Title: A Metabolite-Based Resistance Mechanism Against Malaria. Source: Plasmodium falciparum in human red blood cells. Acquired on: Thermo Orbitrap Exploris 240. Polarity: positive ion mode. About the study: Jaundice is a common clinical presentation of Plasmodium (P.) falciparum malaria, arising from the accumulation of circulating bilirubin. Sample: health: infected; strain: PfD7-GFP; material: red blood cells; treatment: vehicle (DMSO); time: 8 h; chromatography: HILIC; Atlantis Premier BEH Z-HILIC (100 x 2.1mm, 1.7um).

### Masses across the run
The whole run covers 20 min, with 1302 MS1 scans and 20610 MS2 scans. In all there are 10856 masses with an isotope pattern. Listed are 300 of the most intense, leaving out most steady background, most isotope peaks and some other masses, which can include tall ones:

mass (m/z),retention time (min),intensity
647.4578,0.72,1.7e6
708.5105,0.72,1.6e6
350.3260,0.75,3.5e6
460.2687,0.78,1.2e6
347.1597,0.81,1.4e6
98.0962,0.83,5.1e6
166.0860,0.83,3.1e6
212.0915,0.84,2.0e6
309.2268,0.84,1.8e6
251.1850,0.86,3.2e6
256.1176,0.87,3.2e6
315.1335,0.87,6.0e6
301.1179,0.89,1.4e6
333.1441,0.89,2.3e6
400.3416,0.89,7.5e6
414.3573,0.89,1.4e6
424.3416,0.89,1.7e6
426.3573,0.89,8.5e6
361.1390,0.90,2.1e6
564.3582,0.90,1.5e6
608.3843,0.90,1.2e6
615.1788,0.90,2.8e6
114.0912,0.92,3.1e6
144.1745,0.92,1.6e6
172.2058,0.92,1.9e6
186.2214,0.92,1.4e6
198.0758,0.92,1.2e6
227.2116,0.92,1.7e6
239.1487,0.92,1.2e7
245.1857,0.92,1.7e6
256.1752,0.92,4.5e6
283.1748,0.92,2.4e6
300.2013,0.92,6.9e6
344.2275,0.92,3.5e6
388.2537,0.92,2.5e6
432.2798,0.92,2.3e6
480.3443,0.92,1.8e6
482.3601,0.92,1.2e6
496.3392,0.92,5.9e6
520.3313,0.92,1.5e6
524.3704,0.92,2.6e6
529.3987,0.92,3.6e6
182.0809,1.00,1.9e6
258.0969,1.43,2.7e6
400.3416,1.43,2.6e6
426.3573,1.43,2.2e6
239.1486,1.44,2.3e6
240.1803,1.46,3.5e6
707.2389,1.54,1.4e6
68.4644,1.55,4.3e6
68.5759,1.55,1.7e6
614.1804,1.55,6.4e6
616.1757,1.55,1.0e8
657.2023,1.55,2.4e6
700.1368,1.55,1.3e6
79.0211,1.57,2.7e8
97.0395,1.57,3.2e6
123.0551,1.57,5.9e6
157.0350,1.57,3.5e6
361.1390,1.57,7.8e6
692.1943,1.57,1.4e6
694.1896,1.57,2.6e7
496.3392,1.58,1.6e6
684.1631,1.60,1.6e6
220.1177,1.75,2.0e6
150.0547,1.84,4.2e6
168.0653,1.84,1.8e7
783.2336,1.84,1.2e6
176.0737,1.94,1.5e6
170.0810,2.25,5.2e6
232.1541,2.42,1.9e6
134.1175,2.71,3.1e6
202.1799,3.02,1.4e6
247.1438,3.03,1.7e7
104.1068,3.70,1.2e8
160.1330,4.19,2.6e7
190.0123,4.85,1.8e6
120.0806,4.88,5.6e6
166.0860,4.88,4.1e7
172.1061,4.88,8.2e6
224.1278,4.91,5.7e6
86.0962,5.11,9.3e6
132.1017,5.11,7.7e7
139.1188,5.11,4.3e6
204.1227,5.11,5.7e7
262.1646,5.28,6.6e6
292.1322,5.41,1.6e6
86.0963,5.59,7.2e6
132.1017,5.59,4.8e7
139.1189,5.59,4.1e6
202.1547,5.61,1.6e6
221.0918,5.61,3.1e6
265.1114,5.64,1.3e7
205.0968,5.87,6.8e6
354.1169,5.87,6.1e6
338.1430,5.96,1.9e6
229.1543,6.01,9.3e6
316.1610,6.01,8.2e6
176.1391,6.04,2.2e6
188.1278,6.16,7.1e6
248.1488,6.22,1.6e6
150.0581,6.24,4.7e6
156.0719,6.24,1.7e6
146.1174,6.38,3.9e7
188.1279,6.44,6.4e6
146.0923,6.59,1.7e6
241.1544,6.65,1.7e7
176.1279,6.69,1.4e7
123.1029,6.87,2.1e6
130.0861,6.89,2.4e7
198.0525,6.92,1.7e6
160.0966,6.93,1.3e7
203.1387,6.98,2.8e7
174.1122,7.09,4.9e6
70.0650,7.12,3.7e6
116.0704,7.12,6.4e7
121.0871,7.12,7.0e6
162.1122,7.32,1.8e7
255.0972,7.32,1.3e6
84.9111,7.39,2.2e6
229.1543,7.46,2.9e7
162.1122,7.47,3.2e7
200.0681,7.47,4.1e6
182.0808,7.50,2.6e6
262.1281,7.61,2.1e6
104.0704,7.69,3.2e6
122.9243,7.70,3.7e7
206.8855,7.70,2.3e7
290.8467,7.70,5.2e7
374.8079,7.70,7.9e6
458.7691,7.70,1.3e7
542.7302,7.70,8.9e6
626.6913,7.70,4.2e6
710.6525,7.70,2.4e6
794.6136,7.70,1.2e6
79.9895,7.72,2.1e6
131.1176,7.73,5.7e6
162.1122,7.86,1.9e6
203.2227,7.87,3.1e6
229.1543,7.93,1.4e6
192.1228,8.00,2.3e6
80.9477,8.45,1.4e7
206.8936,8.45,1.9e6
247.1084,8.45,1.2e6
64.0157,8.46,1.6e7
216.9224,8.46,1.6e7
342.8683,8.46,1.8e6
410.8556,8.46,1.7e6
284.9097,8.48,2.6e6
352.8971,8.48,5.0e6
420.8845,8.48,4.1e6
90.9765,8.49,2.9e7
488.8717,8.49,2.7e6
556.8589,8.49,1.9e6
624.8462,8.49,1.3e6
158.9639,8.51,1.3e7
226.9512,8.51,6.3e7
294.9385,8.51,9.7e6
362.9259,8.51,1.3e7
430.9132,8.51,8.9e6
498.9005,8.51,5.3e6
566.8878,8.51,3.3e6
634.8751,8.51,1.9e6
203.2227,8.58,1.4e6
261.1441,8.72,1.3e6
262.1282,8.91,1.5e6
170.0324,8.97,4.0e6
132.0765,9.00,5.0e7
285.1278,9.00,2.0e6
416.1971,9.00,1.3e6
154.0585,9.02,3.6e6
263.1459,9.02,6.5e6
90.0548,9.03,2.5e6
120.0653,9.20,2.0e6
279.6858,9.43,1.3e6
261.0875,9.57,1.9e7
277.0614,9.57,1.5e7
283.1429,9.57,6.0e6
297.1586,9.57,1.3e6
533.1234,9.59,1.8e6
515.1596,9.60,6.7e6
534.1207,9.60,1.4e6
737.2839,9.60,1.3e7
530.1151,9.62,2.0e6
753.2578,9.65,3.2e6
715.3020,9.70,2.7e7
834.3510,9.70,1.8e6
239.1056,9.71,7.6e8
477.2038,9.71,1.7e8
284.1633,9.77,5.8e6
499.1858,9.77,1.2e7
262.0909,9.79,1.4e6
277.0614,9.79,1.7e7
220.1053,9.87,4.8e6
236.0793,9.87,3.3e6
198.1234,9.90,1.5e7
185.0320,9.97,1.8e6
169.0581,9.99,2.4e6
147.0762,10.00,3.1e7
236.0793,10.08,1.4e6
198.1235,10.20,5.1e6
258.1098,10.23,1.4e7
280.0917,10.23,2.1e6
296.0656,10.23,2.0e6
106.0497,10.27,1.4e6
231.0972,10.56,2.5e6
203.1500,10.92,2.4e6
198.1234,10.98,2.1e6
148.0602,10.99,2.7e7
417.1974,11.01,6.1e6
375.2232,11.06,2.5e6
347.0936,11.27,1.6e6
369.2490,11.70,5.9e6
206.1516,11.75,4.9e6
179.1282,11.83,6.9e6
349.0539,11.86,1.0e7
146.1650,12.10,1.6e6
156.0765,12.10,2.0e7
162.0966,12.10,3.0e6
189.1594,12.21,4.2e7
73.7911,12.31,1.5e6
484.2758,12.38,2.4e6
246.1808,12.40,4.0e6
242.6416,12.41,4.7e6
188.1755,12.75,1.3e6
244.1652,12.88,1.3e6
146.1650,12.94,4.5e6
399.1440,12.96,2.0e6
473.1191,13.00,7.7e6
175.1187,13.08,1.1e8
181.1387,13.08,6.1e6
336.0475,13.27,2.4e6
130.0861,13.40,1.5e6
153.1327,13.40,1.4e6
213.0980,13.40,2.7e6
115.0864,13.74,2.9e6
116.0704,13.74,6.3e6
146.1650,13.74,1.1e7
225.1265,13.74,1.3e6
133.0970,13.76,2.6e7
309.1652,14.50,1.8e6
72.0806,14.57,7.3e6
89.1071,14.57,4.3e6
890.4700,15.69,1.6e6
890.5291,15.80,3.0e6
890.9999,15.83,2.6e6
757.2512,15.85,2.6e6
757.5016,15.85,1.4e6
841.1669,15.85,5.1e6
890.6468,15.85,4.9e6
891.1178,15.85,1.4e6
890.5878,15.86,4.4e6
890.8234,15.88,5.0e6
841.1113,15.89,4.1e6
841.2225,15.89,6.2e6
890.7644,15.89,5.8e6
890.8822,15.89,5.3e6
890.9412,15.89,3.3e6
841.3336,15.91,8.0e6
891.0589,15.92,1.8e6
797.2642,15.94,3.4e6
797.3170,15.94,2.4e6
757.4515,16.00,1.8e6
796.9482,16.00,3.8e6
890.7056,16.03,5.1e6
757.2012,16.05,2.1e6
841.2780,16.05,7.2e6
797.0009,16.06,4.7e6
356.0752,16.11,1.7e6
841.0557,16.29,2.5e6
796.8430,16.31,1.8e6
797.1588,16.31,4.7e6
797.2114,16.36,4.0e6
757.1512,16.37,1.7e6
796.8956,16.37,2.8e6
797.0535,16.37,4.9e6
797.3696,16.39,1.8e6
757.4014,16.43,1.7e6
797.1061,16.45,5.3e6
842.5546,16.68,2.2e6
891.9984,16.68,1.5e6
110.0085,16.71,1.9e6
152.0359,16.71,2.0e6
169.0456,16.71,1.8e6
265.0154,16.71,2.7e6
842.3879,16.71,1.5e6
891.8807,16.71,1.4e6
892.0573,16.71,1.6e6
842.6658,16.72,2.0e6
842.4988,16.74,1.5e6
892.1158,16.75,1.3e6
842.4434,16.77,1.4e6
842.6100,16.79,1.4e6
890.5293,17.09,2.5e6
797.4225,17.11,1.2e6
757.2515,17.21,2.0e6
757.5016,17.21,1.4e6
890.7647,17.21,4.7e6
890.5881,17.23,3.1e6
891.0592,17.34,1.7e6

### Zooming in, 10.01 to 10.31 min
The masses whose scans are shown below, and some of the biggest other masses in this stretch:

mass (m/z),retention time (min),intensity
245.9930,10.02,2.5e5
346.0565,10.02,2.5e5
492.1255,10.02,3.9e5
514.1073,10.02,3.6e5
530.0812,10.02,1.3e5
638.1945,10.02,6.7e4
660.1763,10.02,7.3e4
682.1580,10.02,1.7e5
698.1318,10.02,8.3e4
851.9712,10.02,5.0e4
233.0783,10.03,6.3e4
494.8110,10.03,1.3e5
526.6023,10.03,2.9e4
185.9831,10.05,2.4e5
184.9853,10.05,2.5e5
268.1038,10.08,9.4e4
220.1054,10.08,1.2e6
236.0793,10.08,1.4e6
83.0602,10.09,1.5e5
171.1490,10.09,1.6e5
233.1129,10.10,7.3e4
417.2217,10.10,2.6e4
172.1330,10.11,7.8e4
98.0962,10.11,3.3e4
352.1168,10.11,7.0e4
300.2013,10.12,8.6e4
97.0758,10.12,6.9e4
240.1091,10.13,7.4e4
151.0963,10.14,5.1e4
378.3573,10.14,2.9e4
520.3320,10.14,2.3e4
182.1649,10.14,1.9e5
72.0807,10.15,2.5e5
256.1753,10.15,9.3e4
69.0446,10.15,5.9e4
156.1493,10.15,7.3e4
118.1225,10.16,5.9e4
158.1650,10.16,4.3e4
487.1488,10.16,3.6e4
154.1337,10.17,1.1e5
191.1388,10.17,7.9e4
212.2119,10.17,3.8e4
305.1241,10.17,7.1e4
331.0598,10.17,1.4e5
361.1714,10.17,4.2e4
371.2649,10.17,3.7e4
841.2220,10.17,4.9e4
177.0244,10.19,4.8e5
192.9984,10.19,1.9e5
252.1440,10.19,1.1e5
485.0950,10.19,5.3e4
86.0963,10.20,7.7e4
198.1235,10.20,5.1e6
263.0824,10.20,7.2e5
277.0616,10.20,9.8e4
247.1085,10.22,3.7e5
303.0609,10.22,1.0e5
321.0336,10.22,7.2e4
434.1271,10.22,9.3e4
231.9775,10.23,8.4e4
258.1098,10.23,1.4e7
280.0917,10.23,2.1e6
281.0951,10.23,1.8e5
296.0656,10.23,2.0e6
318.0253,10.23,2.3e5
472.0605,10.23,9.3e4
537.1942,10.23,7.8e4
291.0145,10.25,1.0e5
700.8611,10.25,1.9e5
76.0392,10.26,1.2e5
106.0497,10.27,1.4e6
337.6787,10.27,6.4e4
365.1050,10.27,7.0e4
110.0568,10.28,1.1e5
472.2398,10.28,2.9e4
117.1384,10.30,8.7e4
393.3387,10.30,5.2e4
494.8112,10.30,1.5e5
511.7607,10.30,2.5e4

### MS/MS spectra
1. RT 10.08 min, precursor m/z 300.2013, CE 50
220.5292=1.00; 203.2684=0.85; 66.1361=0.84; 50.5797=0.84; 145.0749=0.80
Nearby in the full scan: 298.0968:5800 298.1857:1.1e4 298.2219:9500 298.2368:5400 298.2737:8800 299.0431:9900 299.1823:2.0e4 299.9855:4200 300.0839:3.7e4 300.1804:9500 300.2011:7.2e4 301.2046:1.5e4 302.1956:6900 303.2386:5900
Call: Tentative composition C12H30NO7+. This ion alone may not settle the call. Some main peaks are unassigned, so the spectrum may be mixed.

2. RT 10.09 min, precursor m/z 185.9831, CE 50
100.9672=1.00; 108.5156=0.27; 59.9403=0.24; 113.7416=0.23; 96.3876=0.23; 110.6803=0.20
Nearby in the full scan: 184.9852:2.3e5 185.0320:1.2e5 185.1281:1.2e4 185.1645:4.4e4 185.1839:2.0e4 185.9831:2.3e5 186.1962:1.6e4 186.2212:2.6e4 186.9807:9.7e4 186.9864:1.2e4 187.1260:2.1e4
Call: Likely inorganic or metal-containing ion. This scan alone may not settle the call.

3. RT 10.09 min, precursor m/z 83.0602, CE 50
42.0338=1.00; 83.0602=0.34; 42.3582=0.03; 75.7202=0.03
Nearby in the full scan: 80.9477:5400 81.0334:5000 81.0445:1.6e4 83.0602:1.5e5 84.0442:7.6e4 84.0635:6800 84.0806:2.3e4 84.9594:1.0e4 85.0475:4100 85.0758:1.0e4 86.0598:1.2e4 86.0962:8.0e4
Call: The ion is C4H7N2+. This scan alone may not settle the call.
Peak assignments: m/z 42.0338 C2H4N+ (loss of C2H3N); m/z 83.0602 precursor

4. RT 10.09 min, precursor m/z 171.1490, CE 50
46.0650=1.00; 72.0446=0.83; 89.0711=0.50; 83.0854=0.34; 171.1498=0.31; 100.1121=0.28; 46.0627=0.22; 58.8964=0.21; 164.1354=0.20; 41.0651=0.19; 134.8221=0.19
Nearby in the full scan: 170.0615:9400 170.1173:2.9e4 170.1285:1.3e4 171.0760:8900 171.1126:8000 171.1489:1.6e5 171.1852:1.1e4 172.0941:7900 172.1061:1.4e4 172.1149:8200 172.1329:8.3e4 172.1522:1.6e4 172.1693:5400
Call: The ion is C9H19N2O+.
Possible structures for C9H18N2O [M+H]+ (probability): 3-Cyclohexyl-1,1-dimethylurea, CN(C)C(=O)NC1CCCCC1, p=0.14; not listed, p=0.86
Peak assignments: m/z 46.0650 C2H8N+; m/z 72.0446 C3H6NO+ (loss of C6H13N); m/z 83.0854 C6H11+ (loss of C3H8N2O); m/z 89.0711 C3H9N2O+ (loss of C6H10); m/z 100.1121 C6H14N+ (loss of C3H5NO); m/z 171.1498 precursor

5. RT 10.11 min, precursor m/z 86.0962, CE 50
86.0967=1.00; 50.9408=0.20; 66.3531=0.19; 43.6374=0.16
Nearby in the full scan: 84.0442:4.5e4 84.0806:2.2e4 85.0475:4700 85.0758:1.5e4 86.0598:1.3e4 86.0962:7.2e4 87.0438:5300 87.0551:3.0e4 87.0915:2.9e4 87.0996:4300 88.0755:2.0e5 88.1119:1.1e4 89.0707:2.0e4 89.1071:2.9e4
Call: The ion is C5H12N+. This scan alone may not settle the call.

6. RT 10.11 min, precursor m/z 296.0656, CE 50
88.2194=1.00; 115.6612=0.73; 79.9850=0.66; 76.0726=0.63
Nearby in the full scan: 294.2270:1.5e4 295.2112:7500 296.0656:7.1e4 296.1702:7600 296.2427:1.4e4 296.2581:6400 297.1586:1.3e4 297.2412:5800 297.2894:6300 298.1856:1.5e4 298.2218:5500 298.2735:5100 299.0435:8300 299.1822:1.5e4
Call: The ion is C8H20KNO6P+. This scan alone may not settle the call. Some main peaks are unassigned, so the spectrum may be mixed.

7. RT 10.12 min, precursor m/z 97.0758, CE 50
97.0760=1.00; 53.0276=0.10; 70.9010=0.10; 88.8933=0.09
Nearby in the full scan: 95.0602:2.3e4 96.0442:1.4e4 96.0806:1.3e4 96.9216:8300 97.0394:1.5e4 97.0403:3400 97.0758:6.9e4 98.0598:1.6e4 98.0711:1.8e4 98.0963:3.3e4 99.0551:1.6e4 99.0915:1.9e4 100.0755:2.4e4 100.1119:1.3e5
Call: Tentative composition C5H9N2+.

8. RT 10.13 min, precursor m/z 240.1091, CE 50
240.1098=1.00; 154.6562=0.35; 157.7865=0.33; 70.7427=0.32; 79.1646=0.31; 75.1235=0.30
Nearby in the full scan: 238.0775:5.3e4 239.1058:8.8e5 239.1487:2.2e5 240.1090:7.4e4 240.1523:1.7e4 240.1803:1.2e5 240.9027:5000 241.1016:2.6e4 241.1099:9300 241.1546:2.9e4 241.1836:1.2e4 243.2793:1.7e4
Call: The ion is C8H19N2O4S+. What was isolated is the M+1 isotope of that ion. The spectrum may be mixed.

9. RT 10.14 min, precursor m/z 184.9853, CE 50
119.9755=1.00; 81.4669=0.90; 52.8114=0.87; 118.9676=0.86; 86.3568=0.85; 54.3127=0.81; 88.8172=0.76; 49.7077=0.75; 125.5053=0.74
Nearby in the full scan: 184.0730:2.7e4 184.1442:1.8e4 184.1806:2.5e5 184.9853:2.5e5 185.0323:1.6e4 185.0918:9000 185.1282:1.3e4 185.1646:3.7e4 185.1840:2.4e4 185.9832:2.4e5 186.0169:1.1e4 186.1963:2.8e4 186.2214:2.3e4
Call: Likely inorganic or metal-containing ion. This scan alone may not settle the call.

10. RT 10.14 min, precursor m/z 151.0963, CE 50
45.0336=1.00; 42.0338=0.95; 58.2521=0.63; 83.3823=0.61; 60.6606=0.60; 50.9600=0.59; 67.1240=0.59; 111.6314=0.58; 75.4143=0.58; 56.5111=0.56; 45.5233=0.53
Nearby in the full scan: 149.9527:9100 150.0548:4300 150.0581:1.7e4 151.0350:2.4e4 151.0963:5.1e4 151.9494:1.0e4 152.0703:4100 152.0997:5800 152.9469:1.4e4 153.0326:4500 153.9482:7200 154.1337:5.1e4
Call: Ion C6H15O4+, likely [M+H]+ of C6H14O4; structure open. Some main peaks are unassigned, so the spectrum may be mixed.

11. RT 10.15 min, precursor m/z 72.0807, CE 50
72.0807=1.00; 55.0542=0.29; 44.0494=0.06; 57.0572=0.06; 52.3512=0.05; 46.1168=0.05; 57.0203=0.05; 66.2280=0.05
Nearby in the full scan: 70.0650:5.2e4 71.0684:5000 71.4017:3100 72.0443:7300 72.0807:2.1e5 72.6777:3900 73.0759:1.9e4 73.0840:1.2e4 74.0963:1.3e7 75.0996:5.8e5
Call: Ion C4H10N+, likely [M+H]+ of C4H9N; structure open.
Possible structures (probability): Pyrrolidine, C1CCNC1 as [M+H]+, p=0.21; 1-amino-2-methylpropan-2-ol, CC(C)(O)CN as [M+H-H2O]+, p=0.05; not listed, p=0.74
Peak assignments: m/z 44.0494 C2H6N+ (loss of C2H4); m/z 55.0542 C4H7+ (loss of NH3); m/z 72.0807 precursor

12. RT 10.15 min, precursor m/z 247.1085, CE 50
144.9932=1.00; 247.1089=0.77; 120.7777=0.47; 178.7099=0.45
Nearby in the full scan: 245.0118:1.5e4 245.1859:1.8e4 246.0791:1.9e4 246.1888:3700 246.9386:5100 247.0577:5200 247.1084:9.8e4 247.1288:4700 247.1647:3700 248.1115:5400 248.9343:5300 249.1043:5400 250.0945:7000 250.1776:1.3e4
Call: The ion is C8H20N2NaO3S+. This ion alone may not settle the call.
Peak assignments: m/z 144.9932 C3H6NaO3S+; m/z 247.1089 precursor

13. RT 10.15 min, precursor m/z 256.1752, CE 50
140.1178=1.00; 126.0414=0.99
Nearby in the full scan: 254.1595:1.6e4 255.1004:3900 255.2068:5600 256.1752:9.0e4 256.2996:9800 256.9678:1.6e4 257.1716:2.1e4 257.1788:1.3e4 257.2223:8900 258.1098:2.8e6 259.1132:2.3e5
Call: Tentative composition C10H26NO6+. This ion alone may not settle the call. Some main peaks are unassigned, so the spectrum may be mixed.

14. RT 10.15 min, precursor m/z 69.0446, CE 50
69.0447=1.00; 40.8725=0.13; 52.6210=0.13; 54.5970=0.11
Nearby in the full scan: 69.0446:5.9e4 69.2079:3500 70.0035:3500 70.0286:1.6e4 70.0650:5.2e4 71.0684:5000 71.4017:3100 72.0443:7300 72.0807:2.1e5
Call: The ion is C3H5N2+. This ion alone may not settle the call.

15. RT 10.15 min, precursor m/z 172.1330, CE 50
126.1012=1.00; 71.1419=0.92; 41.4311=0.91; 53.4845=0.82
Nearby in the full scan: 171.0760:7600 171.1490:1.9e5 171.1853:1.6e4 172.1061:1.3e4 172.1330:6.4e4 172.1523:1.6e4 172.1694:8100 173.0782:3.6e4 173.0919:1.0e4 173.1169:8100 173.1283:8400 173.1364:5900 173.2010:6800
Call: The ion is C9H18NO2+. This scan alone may not settle the call. Some main peaks are unassigned, so the spectrum may be mixed.

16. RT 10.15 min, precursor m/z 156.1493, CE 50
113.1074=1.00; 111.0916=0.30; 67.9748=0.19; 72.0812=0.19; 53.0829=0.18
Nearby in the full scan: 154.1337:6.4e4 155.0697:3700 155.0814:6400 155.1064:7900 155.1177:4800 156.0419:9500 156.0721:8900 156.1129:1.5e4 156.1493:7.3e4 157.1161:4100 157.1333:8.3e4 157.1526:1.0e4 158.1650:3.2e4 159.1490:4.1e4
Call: Ion C8H18N3+, likely [M+H]+ of C8H17N3; structure open.
Possible structures for C8H17N3 [M+H]+ (probability): 1-Ethyl-3-(3-dimethylaminopropyl)carbodiimide, CCN=C=NCCCN(C)C, p=0.43; 2-(2-propyl-4,5-dihydroimidazol-1-yl)ethanamine, CCCC1=NCCN1CCN, p=0.04; 1,4,7-triazabicyclo[5.2.2]undecane, C1CN2CCN(CCN1)CC2, p=0.03; not listed, p=0.50
Peak assignments: m/z 72.0812 C4H10N+ (loss of C4H8N2); m/z 111.0916 C6H11N2+ (loss of C2H7N); m/z 113.1074 C6H13N2+ (loss of C2H5N)

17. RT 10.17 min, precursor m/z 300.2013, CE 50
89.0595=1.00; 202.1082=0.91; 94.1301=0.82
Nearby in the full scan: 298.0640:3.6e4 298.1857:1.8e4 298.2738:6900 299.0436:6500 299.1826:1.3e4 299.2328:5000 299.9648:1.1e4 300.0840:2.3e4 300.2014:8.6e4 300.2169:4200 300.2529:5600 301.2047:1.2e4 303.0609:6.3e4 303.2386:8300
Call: Tentative composition C12H30NO7+. This ion alone may not settle the call.
Peak assignments: m/z 89.0595 C4H9O2+; m/z 202.1082 C9H16NO4+

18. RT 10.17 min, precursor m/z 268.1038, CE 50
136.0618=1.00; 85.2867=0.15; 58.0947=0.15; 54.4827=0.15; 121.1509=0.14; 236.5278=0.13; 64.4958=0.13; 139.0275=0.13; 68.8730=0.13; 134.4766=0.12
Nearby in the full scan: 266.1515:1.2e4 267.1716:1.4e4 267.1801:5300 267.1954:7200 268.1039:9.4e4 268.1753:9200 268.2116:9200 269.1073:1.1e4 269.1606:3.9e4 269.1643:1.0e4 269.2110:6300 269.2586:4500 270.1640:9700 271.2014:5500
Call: Tentative composition C10H14N5O4+.

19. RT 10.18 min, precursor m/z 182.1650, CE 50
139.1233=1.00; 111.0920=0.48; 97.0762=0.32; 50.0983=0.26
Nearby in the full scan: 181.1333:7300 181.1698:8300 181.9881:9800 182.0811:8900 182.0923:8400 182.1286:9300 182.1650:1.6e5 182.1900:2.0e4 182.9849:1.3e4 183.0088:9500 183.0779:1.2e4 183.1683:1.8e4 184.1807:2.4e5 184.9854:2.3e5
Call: Ion C10H20N3+, likely [M+H]+ of C10H19N3; structure open.
Peak assignments: m/z 97.0762 C5H9N2+ (loss of C5H11N); m/z 111.0920 C6H11N2+ (loss of C4H9N); m/z 139.1233 C8H15N2+ (loss of C2H5N)

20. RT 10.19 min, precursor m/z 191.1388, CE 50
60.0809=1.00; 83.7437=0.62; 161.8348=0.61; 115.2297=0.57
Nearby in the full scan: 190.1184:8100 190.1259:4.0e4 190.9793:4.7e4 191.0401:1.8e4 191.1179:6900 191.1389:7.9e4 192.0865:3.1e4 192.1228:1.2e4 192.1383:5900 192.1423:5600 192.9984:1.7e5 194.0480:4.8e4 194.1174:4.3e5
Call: The ion is C8H19N2O3+. This scan alone may not settle the call. Some main peaks are unassigned, so the spectrum may be mixed.

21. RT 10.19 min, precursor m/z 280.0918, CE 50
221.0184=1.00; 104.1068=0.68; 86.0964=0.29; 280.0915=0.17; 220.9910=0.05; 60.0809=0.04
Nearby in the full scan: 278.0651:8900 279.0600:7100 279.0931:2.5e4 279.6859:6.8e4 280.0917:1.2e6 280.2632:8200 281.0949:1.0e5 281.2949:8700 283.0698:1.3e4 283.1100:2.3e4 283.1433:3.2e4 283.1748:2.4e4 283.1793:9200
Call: Comes out with scan 6, and together they fit one molecule, C8H20NO6P, as [M+K]+ there and [M+Na]+ here. Glycero-3-phosphocholine, C[N+](C)(C)CCOP(=O)([O-])OCC(O)CO; C8H20NO6P, [M+Na]+. No standard was run. Likely class: Glycerophospholipids.
Possible structures for C8H20NO6P [M+Na]+ (probability): Glycero-3-phosphocholine, C[N+](C)(C)CCOP(=O)([O-])OCC(O)CO, p=0.98; not listed, p=0.02
Peak assignments: m/z 86.0964 C5H12N+; m/z 104.1068 C5H14NO+ choline; m/z 221.0184 C5H11NaO6P+ (loss of C3H9N); m/z 280.0915 precursor

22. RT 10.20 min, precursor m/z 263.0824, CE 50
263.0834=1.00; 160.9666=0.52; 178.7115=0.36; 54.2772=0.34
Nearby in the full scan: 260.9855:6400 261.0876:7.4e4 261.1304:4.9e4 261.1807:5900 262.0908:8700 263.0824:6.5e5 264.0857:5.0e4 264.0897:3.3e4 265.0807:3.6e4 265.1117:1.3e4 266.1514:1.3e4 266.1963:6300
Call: The ion is C8H20KN2O3S+. This ion alone may not settle the call.

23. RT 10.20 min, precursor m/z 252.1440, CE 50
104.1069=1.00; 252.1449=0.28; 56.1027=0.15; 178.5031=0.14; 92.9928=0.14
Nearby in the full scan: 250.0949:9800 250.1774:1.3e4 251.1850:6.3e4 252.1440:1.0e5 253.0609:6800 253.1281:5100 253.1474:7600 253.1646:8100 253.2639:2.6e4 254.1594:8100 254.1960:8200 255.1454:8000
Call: Tentative composition C10H22NO6+. This scan alone may not settle the call.
Peak assignments: m/z 104.1069 C5H14NO+; m/z 252.1449 precursor

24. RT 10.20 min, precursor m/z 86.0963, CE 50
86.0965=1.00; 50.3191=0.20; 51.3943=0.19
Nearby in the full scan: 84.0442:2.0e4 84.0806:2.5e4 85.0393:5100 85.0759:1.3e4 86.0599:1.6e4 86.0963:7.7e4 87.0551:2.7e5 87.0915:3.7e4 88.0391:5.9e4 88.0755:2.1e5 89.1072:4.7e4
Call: The ion is C5H12N+. This scan alone may not settle the call.

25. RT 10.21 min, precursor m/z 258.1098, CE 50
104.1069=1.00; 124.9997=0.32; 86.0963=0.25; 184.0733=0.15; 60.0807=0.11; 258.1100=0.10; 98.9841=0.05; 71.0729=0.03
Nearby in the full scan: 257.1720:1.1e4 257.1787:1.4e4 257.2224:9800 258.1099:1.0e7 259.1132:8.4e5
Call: Elutes with scan 21, and together they fit one molecule, C8H20NO6P, as [M+Na]+ there and [M+H]+ here. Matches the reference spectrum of Glycero-3-phosphocholine. Formula C8H20NO6P, ion [M+H]+, structure OCC(O)COP(=O)([O-])OCC[N+](C)(C)C. Isomers are not excluded.
Peak assignments: m/z 60.0807 C3H10N+; m/z 86.0963 C5H12N+; m/z 98.9841 H4O4P+; m/z 104.1069 C5H14NO+; m/z 124.9997 C2H6O4P+; m/z 184.0733 C5H15NO4P+ (loss of C3H6O2); m/z 258.1100 precursor

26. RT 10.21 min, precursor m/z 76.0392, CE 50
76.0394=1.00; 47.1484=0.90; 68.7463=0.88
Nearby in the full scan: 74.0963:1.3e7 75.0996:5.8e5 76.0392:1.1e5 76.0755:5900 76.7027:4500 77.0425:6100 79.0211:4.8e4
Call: Tentative composition C2H6NO2+. This scan alone may not settle the call.

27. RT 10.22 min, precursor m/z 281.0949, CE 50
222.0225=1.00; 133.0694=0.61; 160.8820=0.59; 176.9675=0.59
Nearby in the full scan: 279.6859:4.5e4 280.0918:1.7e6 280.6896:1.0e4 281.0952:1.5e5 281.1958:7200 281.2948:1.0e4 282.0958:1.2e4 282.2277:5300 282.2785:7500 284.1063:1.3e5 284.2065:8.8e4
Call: The ion is C8H20NNaO6P+. What was isolated is the M+1 isotope of that ion.

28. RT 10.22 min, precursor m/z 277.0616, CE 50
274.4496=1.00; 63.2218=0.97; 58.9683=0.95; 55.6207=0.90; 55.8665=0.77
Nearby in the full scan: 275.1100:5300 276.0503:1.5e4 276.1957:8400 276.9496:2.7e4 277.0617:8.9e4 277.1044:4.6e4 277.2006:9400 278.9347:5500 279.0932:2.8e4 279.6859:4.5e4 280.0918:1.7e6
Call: The ion is C8H18KN2O4S+. This ion alone may not settle the call. Some main peaks are unassigned, so the spectrum may be mixed.

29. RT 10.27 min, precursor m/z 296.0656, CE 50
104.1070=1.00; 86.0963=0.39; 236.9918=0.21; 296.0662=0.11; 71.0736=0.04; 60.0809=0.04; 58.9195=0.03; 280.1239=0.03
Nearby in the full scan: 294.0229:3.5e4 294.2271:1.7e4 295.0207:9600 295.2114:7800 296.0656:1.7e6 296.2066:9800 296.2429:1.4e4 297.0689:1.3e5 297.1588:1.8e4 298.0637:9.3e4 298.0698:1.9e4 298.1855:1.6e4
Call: Comes out with scan 21, and together they fit one molecule, C8H20NO6P, as [M+Na]+ there and [M+K]+ here. Glycero-3-phosphocholine, C[N+](C)(C)CCOP(=O)([O-])OCC(O)CO; C8H20NO6P, [M+K]+. No standard was run.
Possible structures for C8H20NO6P [M+K]+ (probability): Glycero-3-phosphocholine, C[N+](C)(C)CCOP(=O)([O-])OCC(O)CO, p=0.95; not listed, p=0.05
Peak assignments: m/z 60.0809 C3H10N+ protonated trimethylamine; m/z 86.0963 C5H12N+; m/z 104.1070 C5H14NO+ choline; m/z 236.9918 C5H11KO6P+ (loss of C3H9N); m/z 296.0662 precursor

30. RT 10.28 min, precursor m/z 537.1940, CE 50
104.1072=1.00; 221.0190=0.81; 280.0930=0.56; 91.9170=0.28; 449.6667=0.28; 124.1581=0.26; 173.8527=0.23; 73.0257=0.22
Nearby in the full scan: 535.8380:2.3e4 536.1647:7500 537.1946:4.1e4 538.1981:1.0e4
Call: Comes out with scan 21, and the two masses fit one molecule, C8H20NO6P, as [M+Na]+ there and [2M+Na]+ here. That would make the ion C16H40N2NaO12P2+.
Peak assignments: m/z 104.1072 C5H14NO+; m/z 280.0930 C14H16O6+•

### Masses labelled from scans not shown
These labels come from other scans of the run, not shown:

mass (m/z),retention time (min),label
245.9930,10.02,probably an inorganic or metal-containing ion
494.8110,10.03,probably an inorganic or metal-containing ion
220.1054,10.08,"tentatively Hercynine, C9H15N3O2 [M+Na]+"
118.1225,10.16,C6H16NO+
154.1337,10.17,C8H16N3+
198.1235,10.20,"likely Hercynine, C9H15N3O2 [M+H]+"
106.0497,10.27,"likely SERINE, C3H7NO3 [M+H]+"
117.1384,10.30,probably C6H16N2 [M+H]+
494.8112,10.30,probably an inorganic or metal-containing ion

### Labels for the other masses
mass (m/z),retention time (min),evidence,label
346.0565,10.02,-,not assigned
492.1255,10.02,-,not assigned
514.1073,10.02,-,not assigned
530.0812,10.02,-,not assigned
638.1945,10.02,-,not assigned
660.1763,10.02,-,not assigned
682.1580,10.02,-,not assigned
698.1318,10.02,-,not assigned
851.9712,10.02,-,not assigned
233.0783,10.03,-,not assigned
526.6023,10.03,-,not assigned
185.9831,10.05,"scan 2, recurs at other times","probably an inorganic or metal-containing ion (perhaps background, or a peak's tail)"
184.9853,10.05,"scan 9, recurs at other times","probably an inorganic or metal-containing ion (perhaps background, or a peak's tail)"
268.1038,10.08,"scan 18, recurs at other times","tentatively C10H14N5O4+ (perhaps background, or a peak's tail)"
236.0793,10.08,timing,probably [M+K]+ of the molecule that gives 220.1054 (tentatively Hercynine)
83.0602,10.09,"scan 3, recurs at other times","probably C4H7N2+ (perhaps background, or a peak's tail)"
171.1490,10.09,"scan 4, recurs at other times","C9H19N2O+ (perhaps background, or a peak's tail)"
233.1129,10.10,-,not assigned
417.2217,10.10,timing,probably [2M+Na]+ of the molecule that gives 220.1054 (tentatively Hercynine)
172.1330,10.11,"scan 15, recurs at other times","probably C9H18NO2+ (the spectrum may be mixed) (perhaps background, or a peak's tail)"
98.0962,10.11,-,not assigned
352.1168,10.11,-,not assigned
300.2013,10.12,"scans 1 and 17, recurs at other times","tentatively C12H30NO7+ (the spectrum may be mixed) (perhaps background, or a peak's tail)"
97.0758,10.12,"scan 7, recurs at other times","tentatively C5H9N2+ (perhaps background, or a peak's tail)"
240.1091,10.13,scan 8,perhaps an isotope peak of C8H19N2O4S+
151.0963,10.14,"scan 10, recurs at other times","probably C6H14O4 [M+H]+ (the spectrum may be mixed) (perhaps background, or a peak's tail)"
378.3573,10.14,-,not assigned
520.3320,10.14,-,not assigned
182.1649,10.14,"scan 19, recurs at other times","probably C10H19N3 [M+H]+ (perhaps background, or a peak's tail)"
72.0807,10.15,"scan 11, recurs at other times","probably C4H9N [M+H]+ (perhaps background, or a peak's tail)"
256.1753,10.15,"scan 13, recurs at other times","tentatively C10H26NO6+ (the spectrum may be mixed) (perhaps background, or a peak's tail)"
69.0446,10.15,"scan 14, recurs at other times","probably C3H5N2+ (perhaps background, or a peak's tail)"
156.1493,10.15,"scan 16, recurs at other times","probably C8H17N3 [M+H]+ (perhaps background, or a peak's tail)"
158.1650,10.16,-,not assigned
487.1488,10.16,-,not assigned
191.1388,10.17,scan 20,probably C8H19N2O3+ (the spectrum may be mixed)
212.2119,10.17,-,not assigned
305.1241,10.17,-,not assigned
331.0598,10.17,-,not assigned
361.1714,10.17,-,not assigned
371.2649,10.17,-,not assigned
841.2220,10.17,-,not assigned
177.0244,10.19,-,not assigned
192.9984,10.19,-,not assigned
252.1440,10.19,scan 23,tentatively C10H22NO6+
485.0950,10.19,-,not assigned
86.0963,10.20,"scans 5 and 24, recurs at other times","probably C5H12N+ (perhaps background, or a peak's tail)"
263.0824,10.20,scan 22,probably C8H20KN2O3S+
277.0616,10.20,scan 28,probably C8H18KN2O4S+ (the spectrum may be mixed)
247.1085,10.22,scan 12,probably C8H20N2NaO3S+
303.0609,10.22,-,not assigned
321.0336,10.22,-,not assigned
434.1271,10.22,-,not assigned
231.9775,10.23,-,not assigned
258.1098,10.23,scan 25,"putatively Glycero-3-phosphocholine, C8H20NO6P [M+H]+"
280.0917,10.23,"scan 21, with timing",probably [M+Na]+ of the molecule that gives 258.1098 (putatively Glycero-3-phosphocholine)
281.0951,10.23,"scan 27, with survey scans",probably an isotope peak of 280.0917
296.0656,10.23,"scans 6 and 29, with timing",probably [M+K]+ of the molecule that gives 258.1098 (putatively Glycero-3-phosphocholine)
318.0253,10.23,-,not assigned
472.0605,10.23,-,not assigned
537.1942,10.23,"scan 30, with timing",probably [2M+Na]+ of the molecule that gives 258.1098 (putatively Glycero-3-phosphocholine)
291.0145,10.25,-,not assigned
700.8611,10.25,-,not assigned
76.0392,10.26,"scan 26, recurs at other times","tentatively C2H6NO2+ (perhaps background, or a peak's tail)"
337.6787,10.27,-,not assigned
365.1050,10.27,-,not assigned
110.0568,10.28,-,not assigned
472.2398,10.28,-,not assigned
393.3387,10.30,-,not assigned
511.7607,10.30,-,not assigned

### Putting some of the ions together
- At 10.08 min, 3 masses probably come from one molecule, tentatively Hercynine (C9H15N3O2): 220.1054 [M+Na]+, 236.0793 [M+K]+ and 417.2217 [2M+Na]+.
- At 10.23 min, 4 masses probably come from one molecule, putatively Glycero-3-phosphocholine (C8H20NO6P): 258.1098 [M+H]+, 280.0917 [M+Na]+, 296.0656 [M+K]+ and 537.1942 [2M+Na]+.